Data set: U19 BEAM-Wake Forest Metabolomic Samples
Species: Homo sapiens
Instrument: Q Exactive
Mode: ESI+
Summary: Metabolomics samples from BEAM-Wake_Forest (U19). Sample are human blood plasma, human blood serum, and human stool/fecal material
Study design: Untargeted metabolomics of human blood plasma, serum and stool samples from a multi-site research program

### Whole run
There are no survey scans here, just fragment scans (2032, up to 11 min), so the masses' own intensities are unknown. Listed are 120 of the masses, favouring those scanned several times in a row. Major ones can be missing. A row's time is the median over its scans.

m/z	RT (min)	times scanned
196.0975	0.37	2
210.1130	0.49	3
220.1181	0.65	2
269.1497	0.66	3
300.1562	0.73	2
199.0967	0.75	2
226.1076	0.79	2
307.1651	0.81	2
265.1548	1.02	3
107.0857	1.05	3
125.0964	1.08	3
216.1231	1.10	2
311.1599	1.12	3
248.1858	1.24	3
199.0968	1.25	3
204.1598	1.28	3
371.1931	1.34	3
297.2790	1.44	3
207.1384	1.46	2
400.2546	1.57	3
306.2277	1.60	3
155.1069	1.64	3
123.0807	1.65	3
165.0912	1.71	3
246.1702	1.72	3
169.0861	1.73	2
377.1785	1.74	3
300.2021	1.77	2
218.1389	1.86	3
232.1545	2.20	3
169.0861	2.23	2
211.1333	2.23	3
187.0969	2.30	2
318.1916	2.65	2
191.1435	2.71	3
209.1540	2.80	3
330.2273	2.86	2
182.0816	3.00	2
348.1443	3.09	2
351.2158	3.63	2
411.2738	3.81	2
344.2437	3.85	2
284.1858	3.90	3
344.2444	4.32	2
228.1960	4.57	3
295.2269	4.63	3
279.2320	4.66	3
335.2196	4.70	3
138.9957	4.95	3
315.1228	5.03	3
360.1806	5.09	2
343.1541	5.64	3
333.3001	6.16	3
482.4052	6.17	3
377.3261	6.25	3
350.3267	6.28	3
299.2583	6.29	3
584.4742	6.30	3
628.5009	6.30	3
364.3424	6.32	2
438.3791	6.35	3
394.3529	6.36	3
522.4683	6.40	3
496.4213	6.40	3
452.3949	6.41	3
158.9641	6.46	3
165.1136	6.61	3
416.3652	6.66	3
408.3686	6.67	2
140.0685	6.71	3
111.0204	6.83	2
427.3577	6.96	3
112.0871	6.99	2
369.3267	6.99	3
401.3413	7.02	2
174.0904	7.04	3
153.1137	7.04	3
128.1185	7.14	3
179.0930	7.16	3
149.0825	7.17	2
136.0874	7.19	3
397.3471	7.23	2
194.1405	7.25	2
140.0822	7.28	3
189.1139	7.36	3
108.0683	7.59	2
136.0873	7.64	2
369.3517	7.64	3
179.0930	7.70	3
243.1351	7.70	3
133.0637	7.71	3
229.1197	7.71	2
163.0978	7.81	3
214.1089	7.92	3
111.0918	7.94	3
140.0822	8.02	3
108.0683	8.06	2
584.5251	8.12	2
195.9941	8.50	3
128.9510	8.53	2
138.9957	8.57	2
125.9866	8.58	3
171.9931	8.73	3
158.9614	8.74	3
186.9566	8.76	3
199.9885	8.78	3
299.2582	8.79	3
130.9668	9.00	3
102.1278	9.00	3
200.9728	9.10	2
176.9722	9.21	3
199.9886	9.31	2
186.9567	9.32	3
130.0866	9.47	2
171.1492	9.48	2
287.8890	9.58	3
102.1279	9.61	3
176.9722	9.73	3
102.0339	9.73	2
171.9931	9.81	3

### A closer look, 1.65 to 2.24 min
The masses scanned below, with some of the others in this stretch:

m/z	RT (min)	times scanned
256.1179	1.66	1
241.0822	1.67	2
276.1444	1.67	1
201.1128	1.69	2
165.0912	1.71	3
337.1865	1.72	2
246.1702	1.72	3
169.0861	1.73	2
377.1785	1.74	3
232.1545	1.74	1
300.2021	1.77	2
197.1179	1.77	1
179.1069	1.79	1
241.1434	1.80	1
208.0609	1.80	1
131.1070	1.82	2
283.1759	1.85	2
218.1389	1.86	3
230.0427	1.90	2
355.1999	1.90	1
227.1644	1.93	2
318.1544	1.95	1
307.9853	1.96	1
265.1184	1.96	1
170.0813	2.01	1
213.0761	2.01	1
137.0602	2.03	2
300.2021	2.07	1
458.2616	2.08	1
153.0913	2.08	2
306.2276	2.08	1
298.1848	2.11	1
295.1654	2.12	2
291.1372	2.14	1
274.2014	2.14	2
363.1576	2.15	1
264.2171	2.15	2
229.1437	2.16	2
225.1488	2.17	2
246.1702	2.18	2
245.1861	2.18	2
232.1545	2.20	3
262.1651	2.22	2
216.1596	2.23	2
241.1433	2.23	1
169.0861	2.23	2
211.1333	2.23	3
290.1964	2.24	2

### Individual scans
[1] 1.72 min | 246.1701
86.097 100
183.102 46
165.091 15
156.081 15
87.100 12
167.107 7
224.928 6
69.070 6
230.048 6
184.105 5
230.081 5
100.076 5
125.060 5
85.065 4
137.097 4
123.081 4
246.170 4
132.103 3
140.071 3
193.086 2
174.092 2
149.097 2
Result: Ion formula C12H24NO4+; adduct and structure open. Estimated probability 0.99.
Peak assignments: m/z 246.170 C12H24NO4+ precursor; m/z 183.102 C10H15O3+; m/z 167.107 C10H15O2+; m/z 165.091 C10H13O2+; m/z 137.097 C9H13O+; m/z 125.060 C7H9O2+; m/z 123.081 C8H11O+; m/z 100.076 C5H10NO+; m/z 86.097 C5H12N+; m/z 85.065 C5H9O+; m/z 69.070 C5H9+

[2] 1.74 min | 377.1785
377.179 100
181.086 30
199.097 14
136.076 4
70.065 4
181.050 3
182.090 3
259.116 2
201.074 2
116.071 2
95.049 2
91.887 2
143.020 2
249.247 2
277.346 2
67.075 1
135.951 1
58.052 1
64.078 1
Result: Fragments with one fitting formula: 136.076 C8H10NO+, 116.071 C5H10NO2+, 95.049 C6H7O+, 70.065 C4H8N+.

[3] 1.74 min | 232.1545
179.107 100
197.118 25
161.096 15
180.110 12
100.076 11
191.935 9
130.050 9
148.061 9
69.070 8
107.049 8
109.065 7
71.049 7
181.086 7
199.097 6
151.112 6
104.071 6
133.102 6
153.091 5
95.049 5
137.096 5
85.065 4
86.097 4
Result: Ion formula C11H22NO4+; adduct and structure open. Estimated probability 1.00.
Peak assignments: m/z 197.118 C11H17O3+ loss of H2O + NH3; m/z 179.107 C11H15O2+ loss of 2 H2O + NH3; m/z 161.096 C11H13O+; m/z 153.091 C9H13O2+; m/z 151.112 C10H15O+; m/z 137.096 C9H13O+; m/z 133.102 C10H13+; m/z 109.065 C7H9O+; m/z 107.049 C7H7O+; m/z 95.049 C6H7O+; m/z 85.065 C5H9O+; m/z 71.049 C4H7O+; m/z 69.070 C5H9+

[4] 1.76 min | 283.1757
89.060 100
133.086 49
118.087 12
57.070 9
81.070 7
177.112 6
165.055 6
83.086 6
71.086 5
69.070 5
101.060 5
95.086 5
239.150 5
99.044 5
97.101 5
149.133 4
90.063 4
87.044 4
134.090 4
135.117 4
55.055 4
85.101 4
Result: Likely Hexaethylene glycol, OCCOCCOCCOCCOCCOCCO (C12H26O7, [M+H]+). Estimated probability 0.79.
Ranked candidates for C12H26O7 [M+H]+: 79% Hexaethylene glycol, OCCOCCOCCOCCOCCOCCO; 21% not listed
Peak assignments: m/z 239.150 C10H23O6+ loss of C2H4O; m/z 177.112 C8H17O4+ (piece *CCOCCOCCOCCO); m/z 149.133 C11H17+; m/z 133.086 C6H13O3+ (piece *CCOCCOCCO); m/z 101.060 C5H9O2+; m/z 99.044 C5H7O2+; m/z 97.101 C7H13+; m/z 95.086 C7H11+; m/z 89.060 C4H9O2+ (piece *CCOCCO); m/z 87.044 C4H7O2+; m/z 83.086 C6H11+; m/z 81.070 C6H9+; m/z 71.086 C5H11+; m/z 69.070 C5H9+; m/z 57.070 C4H9+

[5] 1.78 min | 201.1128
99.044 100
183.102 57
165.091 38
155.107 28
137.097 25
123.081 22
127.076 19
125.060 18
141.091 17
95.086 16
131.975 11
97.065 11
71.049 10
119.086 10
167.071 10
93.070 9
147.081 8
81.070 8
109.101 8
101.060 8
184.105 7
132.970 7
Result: C10H17O4+; most likely C10H16O4 as [M+H]+. No structure assigned. Estimated probability 0.90.
Ranked candidates for C10H16O4 [M+H]+: 31% 6,9-dioxo-decanoic acid, CC(=O)CCC(=O)CCCCC(=O)O; 69% not listed
Peak assignments: m/z 183.102 C10H15O3+ loss of H2O; m/z 167.071 C9H11O3+; m/z 165.091 C10H13O2+ loss of 2 H2O; m/z 155.107 C9H15O2+ loss of CH2O2; m/z 147.081 C10H11O+ loss of 3 H2O; m/z 141.091 C8H13O2+ loss of C2H4O2; m/z 137.097 C9H13O+ loss of CH2O2 + H2O; m/z 127.076 C7H11O2+ loss of C3H6O2; m/z 125.060 C7H9O2+ loss of C3H8O2; m/z 123.081 C8H11O+ loss of C2H6O3; m/z 119.086 C9H11+; m/z 109.101 C8H13+ loss of C2H4O4; m/z 101.060 C5H9O2+; m/z 99.044 C5H7O2+; m/z 97.065 C6H9O+; m/z 95.086 C7H11+; m/z 93.070 C7H9+; m/z 81.070 C6H9+; m/z 71.049 C4H7O+

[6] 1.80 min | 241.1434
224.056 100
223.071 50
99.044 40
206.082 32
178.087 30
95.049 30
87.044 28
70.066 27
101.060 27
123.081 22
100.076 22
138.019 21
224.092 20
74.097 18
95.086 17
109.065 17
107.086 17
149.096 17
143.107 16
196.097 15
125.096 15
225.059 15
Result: Precursor loses C6H10O4 to 95.086. Fragments with one fitting formula: 149.096 C10H13O+, 143.107 C8H15O2+, 125.096 C8H13O+, 123.081 C8H11O+, 109.065 C7H9O+, 107.086 C8H11+, 101.060 C5H9O2+, 99.044 C5H7O2+, 95.086 C7H11+, 95.049 C6H7O+, 87.044 C4H7O2+, 74.097 C4H12N+, 70.066 C4H8N+. Commonly read as 70.066 (proline immonium), though other structures fit.

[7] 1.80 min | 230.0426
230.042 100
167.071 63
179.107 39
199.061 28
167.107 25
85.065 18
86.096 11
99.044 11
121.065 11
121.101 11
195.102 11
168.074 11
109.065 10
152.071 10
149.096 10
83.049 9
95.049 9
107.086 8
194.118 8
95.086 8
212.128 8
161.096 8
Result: Best ion formula, uncertain: C10H9NNaO4+. This ion alone may not settle the call. Much of the strong signal is not assigned to this ion.

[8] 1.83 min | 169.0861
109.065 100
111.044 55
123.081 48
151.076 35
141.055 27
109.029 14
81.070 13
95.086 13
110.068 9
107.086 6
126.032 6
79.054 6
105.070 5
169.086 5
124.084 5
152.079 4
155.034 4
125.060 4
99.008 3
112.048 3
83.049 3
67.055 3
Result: Ion formula C9H13O3+; adduct and structure open. Estimated probability 1.00.
Ranked candidates for C9H12O3 [M+H]+: 18% 3-methyl-2-(3-oxobutyl)-2H-furan-5-one, CC(=O)CCC1OC(=O)C=C1C; 4% Epoxyoxophorone, CC1(C)CC(=O)C2OC2(C)C1=O; 3% 2-(3-oxobutyl)cyclopentane-1,3-dione, CC(=O)CCC1C(=O)CCC1=O; 3% CC(=O)CCC1=C(C)COC1=O (in silico); 72% not listed
Peak assignments: m/z 169.086 C9H13O3+ precursor; m/z 151.076 C9H11O2+ loss of H2O; m/z 141.055 C7H9O3+ loss of C2H4; m/z 123.081 C8H11O+ loss of CH2O2; m/z 111.044 C6H7O2+ loss of C3H6O; m/z 109.065 C7H9O+ loss of C2H4O2; m/z 109.029 C6H5O2+ loss of C3H8O; m/z 107.086 C8H11+ loss of CH2O3; m/z 105.070 C8H9+ loss of CH2O2 + H2O; m/z 95.086 C7H11+ loss of C2H2O3; m/z 81.070 C6H9+ loss of C3H4O3; m/z 79.054 C6H7+ loss of C3H6O3

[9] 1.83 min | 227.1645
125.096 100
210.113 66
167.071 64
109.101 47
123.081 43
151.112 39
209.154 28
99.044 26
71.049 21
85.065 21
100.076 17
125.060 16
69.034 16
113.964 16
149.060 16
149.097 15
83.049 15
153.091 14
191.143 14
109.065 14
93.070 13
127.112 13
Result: C13H23O3+; most likely C13H22O3 as [M+H]+. No structure assigned. Estimated probability 0.97.
Peak assignments: m/z 209.154 C13H21O2+ loss of H2O; m/z 191.143 C13H19O+ loss of 2 H2O; m/z 153.091 C9H13O2+ loss of C4H10O; m/z 151.112 C10H15O+ loss of C3H8O2; m/z 149.097 C10H13O+; m/z 127.112 C8H15O+; m/z 125.096 C8H13O+; m/z 125.060 C7H9O2+; m/z 123.081 C8H11O+; m/z 109.101 C8H13+; m/z 109.065 C7H9O+; m/z 99.044 C5H7O2+; m/z 93.070 C7H9+; m/z 85.065 C5H9O+; m/z 83.049 C5H7O+; m/z 71.049 C4H7O+; m/z 69.034 C4H5O+

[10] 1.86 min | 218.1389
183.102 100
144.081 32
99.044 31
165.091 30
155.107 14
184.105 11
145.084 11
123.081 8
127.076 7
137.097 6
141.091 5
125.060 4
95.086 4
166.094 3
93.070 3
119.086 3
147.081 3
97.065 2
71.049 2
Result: C10H20NO4+; most likely C10H16O4 as [M+NH4]+. No structure assigned. Estimated probability 0.98.
Ranked candidates for C10H16O4 [M+NH4]+: 17% 6,9-dioxo-decanoic acid, CC(=O)CCC(=O)CCCCC(=O)O; 83% not listed
Peak assignments: m/z 183.102 C10H15O3+ loss of H2O + NH3; m/z 165.091 C10H13O2+ loss of 2 H2O + NH3; m/z 155.107 C9H15O2+ loss of CH5NO2; m/z 141.091 C8H13O2+ loss of C2H7NO2; m/z 137.097 C9H13O+; m/z 127.076 C7H11O2+ loss of C3H9NO2; m/z 125.060 C7H9O2+; m/z 123.081 C8H11O+; m/z 99.044 C5H7O2+; m/z 95.086 C7H11+

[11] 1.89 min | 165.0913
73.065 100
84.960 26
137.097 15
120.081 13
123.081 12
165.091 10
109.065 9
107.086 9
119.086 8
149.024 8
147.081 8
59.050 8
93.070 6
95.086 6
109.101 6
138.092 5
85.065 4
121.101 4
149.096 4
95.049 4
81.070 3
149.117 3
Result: Comes out with scan 5, and together they fit one molecule, C10H16O4, as [M+H]+ there and [M+H-2H2O]+ here. Without that clue: Precursor loses CO to 137.097, C2H2O to 123.081. Candidate ion formulas, none certain: C10H13O2+ 0.88. Assuming C10H13O2+: assigned product ions: 147.081 C10H11O+, 137.097 C9H13O+, 123.081 C8H11O+, 119.086 C9H11+, 109.101 C8H13+, 109.065 C7H9O+, 107.086 C8H11+, 95.086 C7H11+, 93.070 C7H9+, 85.065 C5H9O+, 73.065 C4H9O+, 59.050 C3H7O+.

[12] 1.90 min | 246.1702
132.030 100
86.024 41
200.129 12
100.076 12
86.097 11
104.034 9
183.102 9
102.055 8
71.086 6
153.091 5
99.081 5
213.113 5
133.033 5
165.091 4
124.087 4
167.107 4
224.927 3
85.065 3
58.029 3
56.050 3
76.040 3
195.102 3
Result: Best ion formula, uncertain: C12H24NO4+. Estimated probability 0.87.
Peak assignments: m/z 200.129 C10H18NO3+ loss of C2H6O; m/z 183.102 C10H15O3+; m/z 165.091 C10H13O2+; m/z 153.091 C9H13O2+; m/z 132.030 C4H6NO4+; m/z 104.034 C3H6NO3+; m/z 102.055 C4H8NO2+; m/z 100.076 C5H10NO+; m/z 99.081 C6H11O+; m/z 86.097 C5H12N+; m/z 86.024 C3H4NO2+; m/z 71.086 C5H11+

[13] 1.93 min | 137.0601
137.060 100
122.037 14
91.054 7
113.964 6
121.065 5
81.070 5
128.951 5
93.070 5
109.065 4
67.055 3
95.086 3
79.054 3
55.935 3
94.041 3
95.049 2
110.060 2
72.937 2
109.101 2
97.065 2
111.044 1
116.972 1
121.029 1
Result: Ion formula C8H9O2+; adduct and structure open. Estimated probability 0.99.
Peak assignments: m/z 137.060 C8H9O2+ precursor; m/z 122.037 C7H6O2+•; m/z 121.029 C7H5O2+ loss of CH4; m/z 111.044 C6H7O2+ loss of C2H2; m/z 109.065 C7H9O+ loss of CO; m/z 95.049 C6H7O+ loss of C2H2O; m/z 94.041 C6H6O+•; m/z 93.070 C7H9+ loss of CO2; m/z 91.054 C7H7+ loss of CH2O2; m/z 81.070 C6H9+ loss of C2O2; m/z 79.054 C6H7+ loss of C2H2O2; m/z 67.055 C5H7+ loss of C3H2O2

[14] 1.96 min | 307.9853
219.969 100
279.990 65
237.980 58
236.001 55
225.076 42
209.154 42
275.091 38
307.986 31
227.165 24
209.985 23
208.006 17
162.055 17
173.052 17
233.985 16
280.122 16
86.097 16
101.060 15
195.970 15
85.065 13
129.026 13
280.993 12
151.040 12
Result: Probably not a sample metabolite as such: iron adduct ion, FeC11H10NO6+. This scan alone may not settle the call. Estimated probability 0.84.

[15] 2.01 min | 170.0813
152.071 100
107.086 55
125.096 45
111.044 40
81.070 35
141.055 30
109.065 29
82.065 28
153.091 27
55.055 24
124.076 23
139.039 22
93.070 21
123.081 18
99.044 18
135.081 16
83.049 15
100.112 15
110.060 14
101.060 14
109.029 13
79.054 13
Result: C8H12NO3+; most likely C8H11NO3 as [M+H]+. No structure assigned. Estimated probability 0.84.
Peak assignments: m/z 152.071 C8H10NO2+ loss of H2O; m/z 141.055 C7H9O3+ loss of CH3N; m/z 139.039 C7H7O3+ loss of CH5N; m/z 124.076 C7H10NO+ loss of CH2O2; m/z 111.044 C6H7O2+ loss of C2H5NO; m/z 110.060 C6H8NO+ loss of C2H4O2; m/z 109.065 C7H9O+ loss of CH3NO2; m/z 109.029 C6H5O2+ loss of C2H7NO; m/z 101.060 C5H9O2+ loss of C3H3NO; m/z 99.044 C5H7O2+ loss of C3H5NO; m/z 93.070 C7H9+ loss of CH3NO3; m/z 83.049 C5H7O+ loss of C3H5NO2; m/z 82.065 C5H8N+ loss of C3H4O3; m/z 81.070 C6H9+ loss of C2H3NO3; m/z 79.054 C6H7+ loss of C2H5NO3; m/z 55.055 C4H7+

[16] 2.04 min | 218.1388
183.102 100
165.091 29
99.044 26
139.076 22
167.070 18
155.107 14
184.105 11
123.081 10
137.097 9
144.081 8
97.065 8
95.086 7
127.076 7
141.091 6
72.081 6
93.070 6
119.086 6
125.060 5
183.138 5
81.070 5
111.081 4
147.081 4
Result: Ion formula C10H20NO4+; adduct and structure open. Estimated probability 1.00.
Peak assignments: m/z 183.102 C10H15O3+ loss of H2O + NH3; m/z 165.091 C10H13O2+ loss of 2 H2O + NH3; m/z 155.107 C9H15O2+ loss of CH5NO2; m/z 147.081 C10H11O+; m/z 141.091 C8H13O2+ loss of C2H7NO2; m/z 139.076 C8H11O2+; m/z 137.097 C9H13O+; m/z 127.076 C7H11O2+ loss of C3H9NO2; m/z 125.060 C7H9O2+; m/z 123.081 C8H11O+; m/z 119.086 C9H11+; m/z 111.081 C7H11O+; m/z 99.044 C5H7O2+; m/z 97.065 C6H9O+; m/z 95.086 C7H11+; m/z 93.070 C7H9+; m/z 81.070 C6H9+

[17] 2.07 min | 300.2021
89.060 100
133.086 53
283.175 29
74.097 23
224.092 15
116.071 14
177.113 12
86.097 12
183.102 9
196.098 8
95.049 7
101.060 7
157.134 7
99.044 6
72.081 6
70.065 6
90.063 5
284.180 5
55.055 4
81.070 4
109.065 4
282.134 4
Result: Ion formula C12H30NO7+; adduct and structure open. Estimated probability 1.00.
Peak assignments: m/z 283.175 C12H27O7+ loss of NH3; m/z 183.102 C10H15O3+; m/z 133.086 C6H13O3+; m/z 109.065 C7H9O+; m/z 101.060 C5H9O2+; m/z 99.044 C5H7O2+; m/z 95.049 C6H7O+; m/z 89.060 C4H9O2+; m/z 81.070 C6H9+; m/z 55.055 C4H7+

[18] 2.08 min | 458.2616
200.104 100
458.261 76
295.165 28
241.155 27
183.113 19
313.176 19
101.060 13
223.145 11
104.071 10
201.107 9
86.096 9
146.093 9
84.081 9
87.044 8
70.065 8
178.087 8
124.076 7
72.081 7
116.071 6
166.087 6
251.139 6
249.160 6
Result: Fragments with one fitting formula: 166.087 C9H12NO2+, 146.093 C5H12N3O2+, 124.076 C7H10NO+, 116.071 C5H10NO2+, 104.071 C4H10NO2+, 101.060 C5H9O2+, 87.044 C4H7O2+, 86.096 C5H12N+, 84.081 C5H10N+, 72.081 C4H10N+, 70.065 C4H8N+. Candidate ion formulas, none certain: C20H36N5O7+ 0.32.

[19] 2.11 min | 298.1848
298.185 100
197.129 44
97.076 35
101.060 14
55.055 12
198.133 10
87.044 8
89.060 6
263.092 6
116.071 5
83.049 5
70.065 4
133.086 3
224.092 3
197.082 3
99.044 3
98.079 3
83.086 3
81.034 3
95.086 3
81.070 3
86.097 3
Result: Fragments with one fitting formula: 133.086 C6H13O3+, 116.071 C5H10NO2+, 101.060 C5H9O2+, 99.044 C5H7O2+, 97.076 C5H9N2+, 95.086 C7H11+, 89.060 C4H9O2+, 87.044 C4H7O2+, 86.097 C5H12N+, 83.086 C6H11+, 83.049 C5H7O+, 81.070 C6H9+, 81.034 C5H5O+, 70.065 C4H8N+, 55.055 C4H7+.

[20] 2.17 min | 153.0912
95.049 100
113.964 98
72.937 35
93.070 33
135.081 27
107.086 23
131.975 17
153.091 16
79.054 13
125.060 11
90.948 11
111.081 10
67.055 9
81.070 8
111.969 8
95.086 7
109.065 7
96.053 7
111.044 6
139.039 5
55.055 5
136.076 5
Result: C9H13O2+; most likely C9H12O2 as [M+H]+. No structure assigned. Estimated probability 0.89.
Peak assignments: m/z 153.091 C9H13O2+ precursor; m/z 135.081 C9H11O+ loss of H2O; m/z 125.060 C7H9O2+ loss of C2H4; m/z 111.081 C7H11O+ loss of C2H2O; m/z 111.044 C6H7O2+ loss of C3H6; m/z 109.065 C7H9O+ loss of C2H4O; m/z 107.086 C8H11+ loss of CH2O2; m/z 95.086 C7H11+ loss of C2H2O2; m/z 95.049 C6H7O+ loss of C3H6O; m/z 93.070 C7H9+ loss of C2H4O2; m/z 81.070 C6H9+ loss of C3H4O2; m/z 79.054 C6H7+ loss of C3H6O2; m/z 67.055 C5H7+ loss of C4H6O2; m/z 55.055 C4H7+ loss of C5H6O2

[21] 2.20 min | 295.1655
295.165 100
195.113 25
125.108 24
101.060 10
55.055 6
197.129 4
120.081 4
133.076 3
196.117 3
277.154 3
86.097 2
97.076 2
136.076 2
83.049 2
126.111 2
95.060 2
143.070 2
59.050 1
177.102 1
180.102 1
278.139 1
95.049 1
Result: Ion formula C15H23N2O4+; adduct and structure open. Estimated probability 0.93.
Peak assignments: m/z 295.165 C15H23N2O4+ precursor; m/z 278.139 C15H20NO4+ loss of NH3; m/z 277.154 C15H21N2O3+ loss of H2O; m/z 197.129 C10H17N2O2+ loss of C5H6O2; m/z 195.113 C10H15N2O2+; m/z 180.102 C10H14NO2+; m/z 177.102 C10H13N2O+; m/z 143.070 C7H11O3+; m/z 136.076 C8H10NO+; m/z 133.076 C8H9N2+; m/z 125.108 C7H13N2+; m/z 120.081 C8H10N+; m/z 101.060 C5H9O2+; m/z 97.076 C5H9N2+; m/z 95.060 C5H7N2+; m/z 95.049 C6H7O+; m/z 86.097 C5H12N+; m/z 83.049 C5H7O+; m/z 59.050 C3H7O+; m/z 55.055 C4H7+

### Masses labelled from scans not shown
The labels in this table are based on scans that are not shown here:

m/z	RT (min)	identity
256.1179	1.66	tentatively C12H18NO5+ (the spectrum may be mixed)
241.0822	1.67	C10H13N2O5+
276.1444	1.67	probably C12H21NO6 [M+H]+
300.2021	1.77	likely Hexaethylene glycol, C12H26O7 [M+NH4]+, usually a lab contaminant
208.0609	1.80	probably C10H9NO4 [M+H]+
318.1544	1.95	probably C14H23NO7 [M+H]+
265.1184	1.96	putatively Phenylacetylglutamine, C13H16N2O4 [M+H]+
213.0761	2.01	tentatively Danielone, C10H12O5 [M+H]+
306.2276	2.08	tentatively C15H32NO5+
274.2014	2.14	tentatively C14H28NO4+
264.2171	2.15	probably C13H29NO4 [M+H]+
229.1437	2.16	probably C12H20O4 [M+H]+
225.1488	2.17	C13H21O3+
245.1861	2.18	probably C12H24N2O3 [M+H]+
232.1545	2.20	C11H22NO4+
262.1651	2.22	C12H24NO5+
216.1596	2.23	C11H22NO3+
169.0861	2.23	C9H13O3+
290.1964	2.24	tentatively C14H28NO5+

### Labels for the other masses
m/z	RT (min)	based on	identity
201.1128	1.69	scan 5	probably C10H16O4 [M+H]+
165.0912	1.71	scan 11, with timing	probably [M+H-2H2O]+ of the molecule that gives 201.1128 (C10H16O4)
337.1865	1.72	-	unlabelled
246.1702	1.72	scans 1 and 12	C12H24NO4+
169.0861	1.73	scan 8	C9H13O3+
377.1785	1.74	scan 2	unlabelled
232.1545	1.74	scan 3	C11H22NO4+
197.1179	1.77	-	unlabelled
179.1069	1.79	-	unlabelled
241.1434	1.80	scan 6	unlabelled
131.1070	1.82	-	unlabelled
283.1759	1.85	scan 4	likely Hexaethylene glycol, C12H26O7 [M+H]+, usually a lab contaminant
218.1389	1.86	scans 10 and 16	probably C10H16O4 [M+NH4]+
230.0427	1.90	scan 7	tentatively C10H9NNaO4+ (the spectrum may be mixed)
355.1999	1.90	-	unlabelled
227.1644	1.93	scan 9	probably C13H22O3 [M+H]+
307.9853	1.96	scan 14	probably an iron adduct ion
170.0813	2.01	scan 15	probably C8H11NO3 [M+H]+
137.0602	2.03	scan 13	C8H9O2+
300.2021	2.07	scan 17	C12H30NO7+
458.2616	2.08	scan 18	unlabelled
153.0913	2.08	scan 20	probably C9H12O2 [M+H]+
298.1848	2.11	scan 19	unlabelled
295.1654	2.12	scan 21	C15H23N2O4+
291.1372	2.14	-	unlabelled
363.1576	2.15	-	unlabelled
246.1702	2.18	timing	probably [M+NH4]+ of the molecule that gives 229.1437 (C12H20O4)
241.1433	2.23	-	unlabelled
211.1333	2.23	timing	probably [M+H-H2O]+ of the molecule that gives 229.1437 (C12H20O4)

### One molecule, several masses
- At 1.69 min, 2 masses probably come from one molecule, C10H16O4: 201.1128 [M+H]+ and 165.0912 [M+H-2H2O]+.
- At 2.16 min, 3 masses probably come from one molecule, C12H20O4: 229.1437 [M+H]+, 246.1702 [M+NH4]+ and 211.1333 [M+H-H2O]+.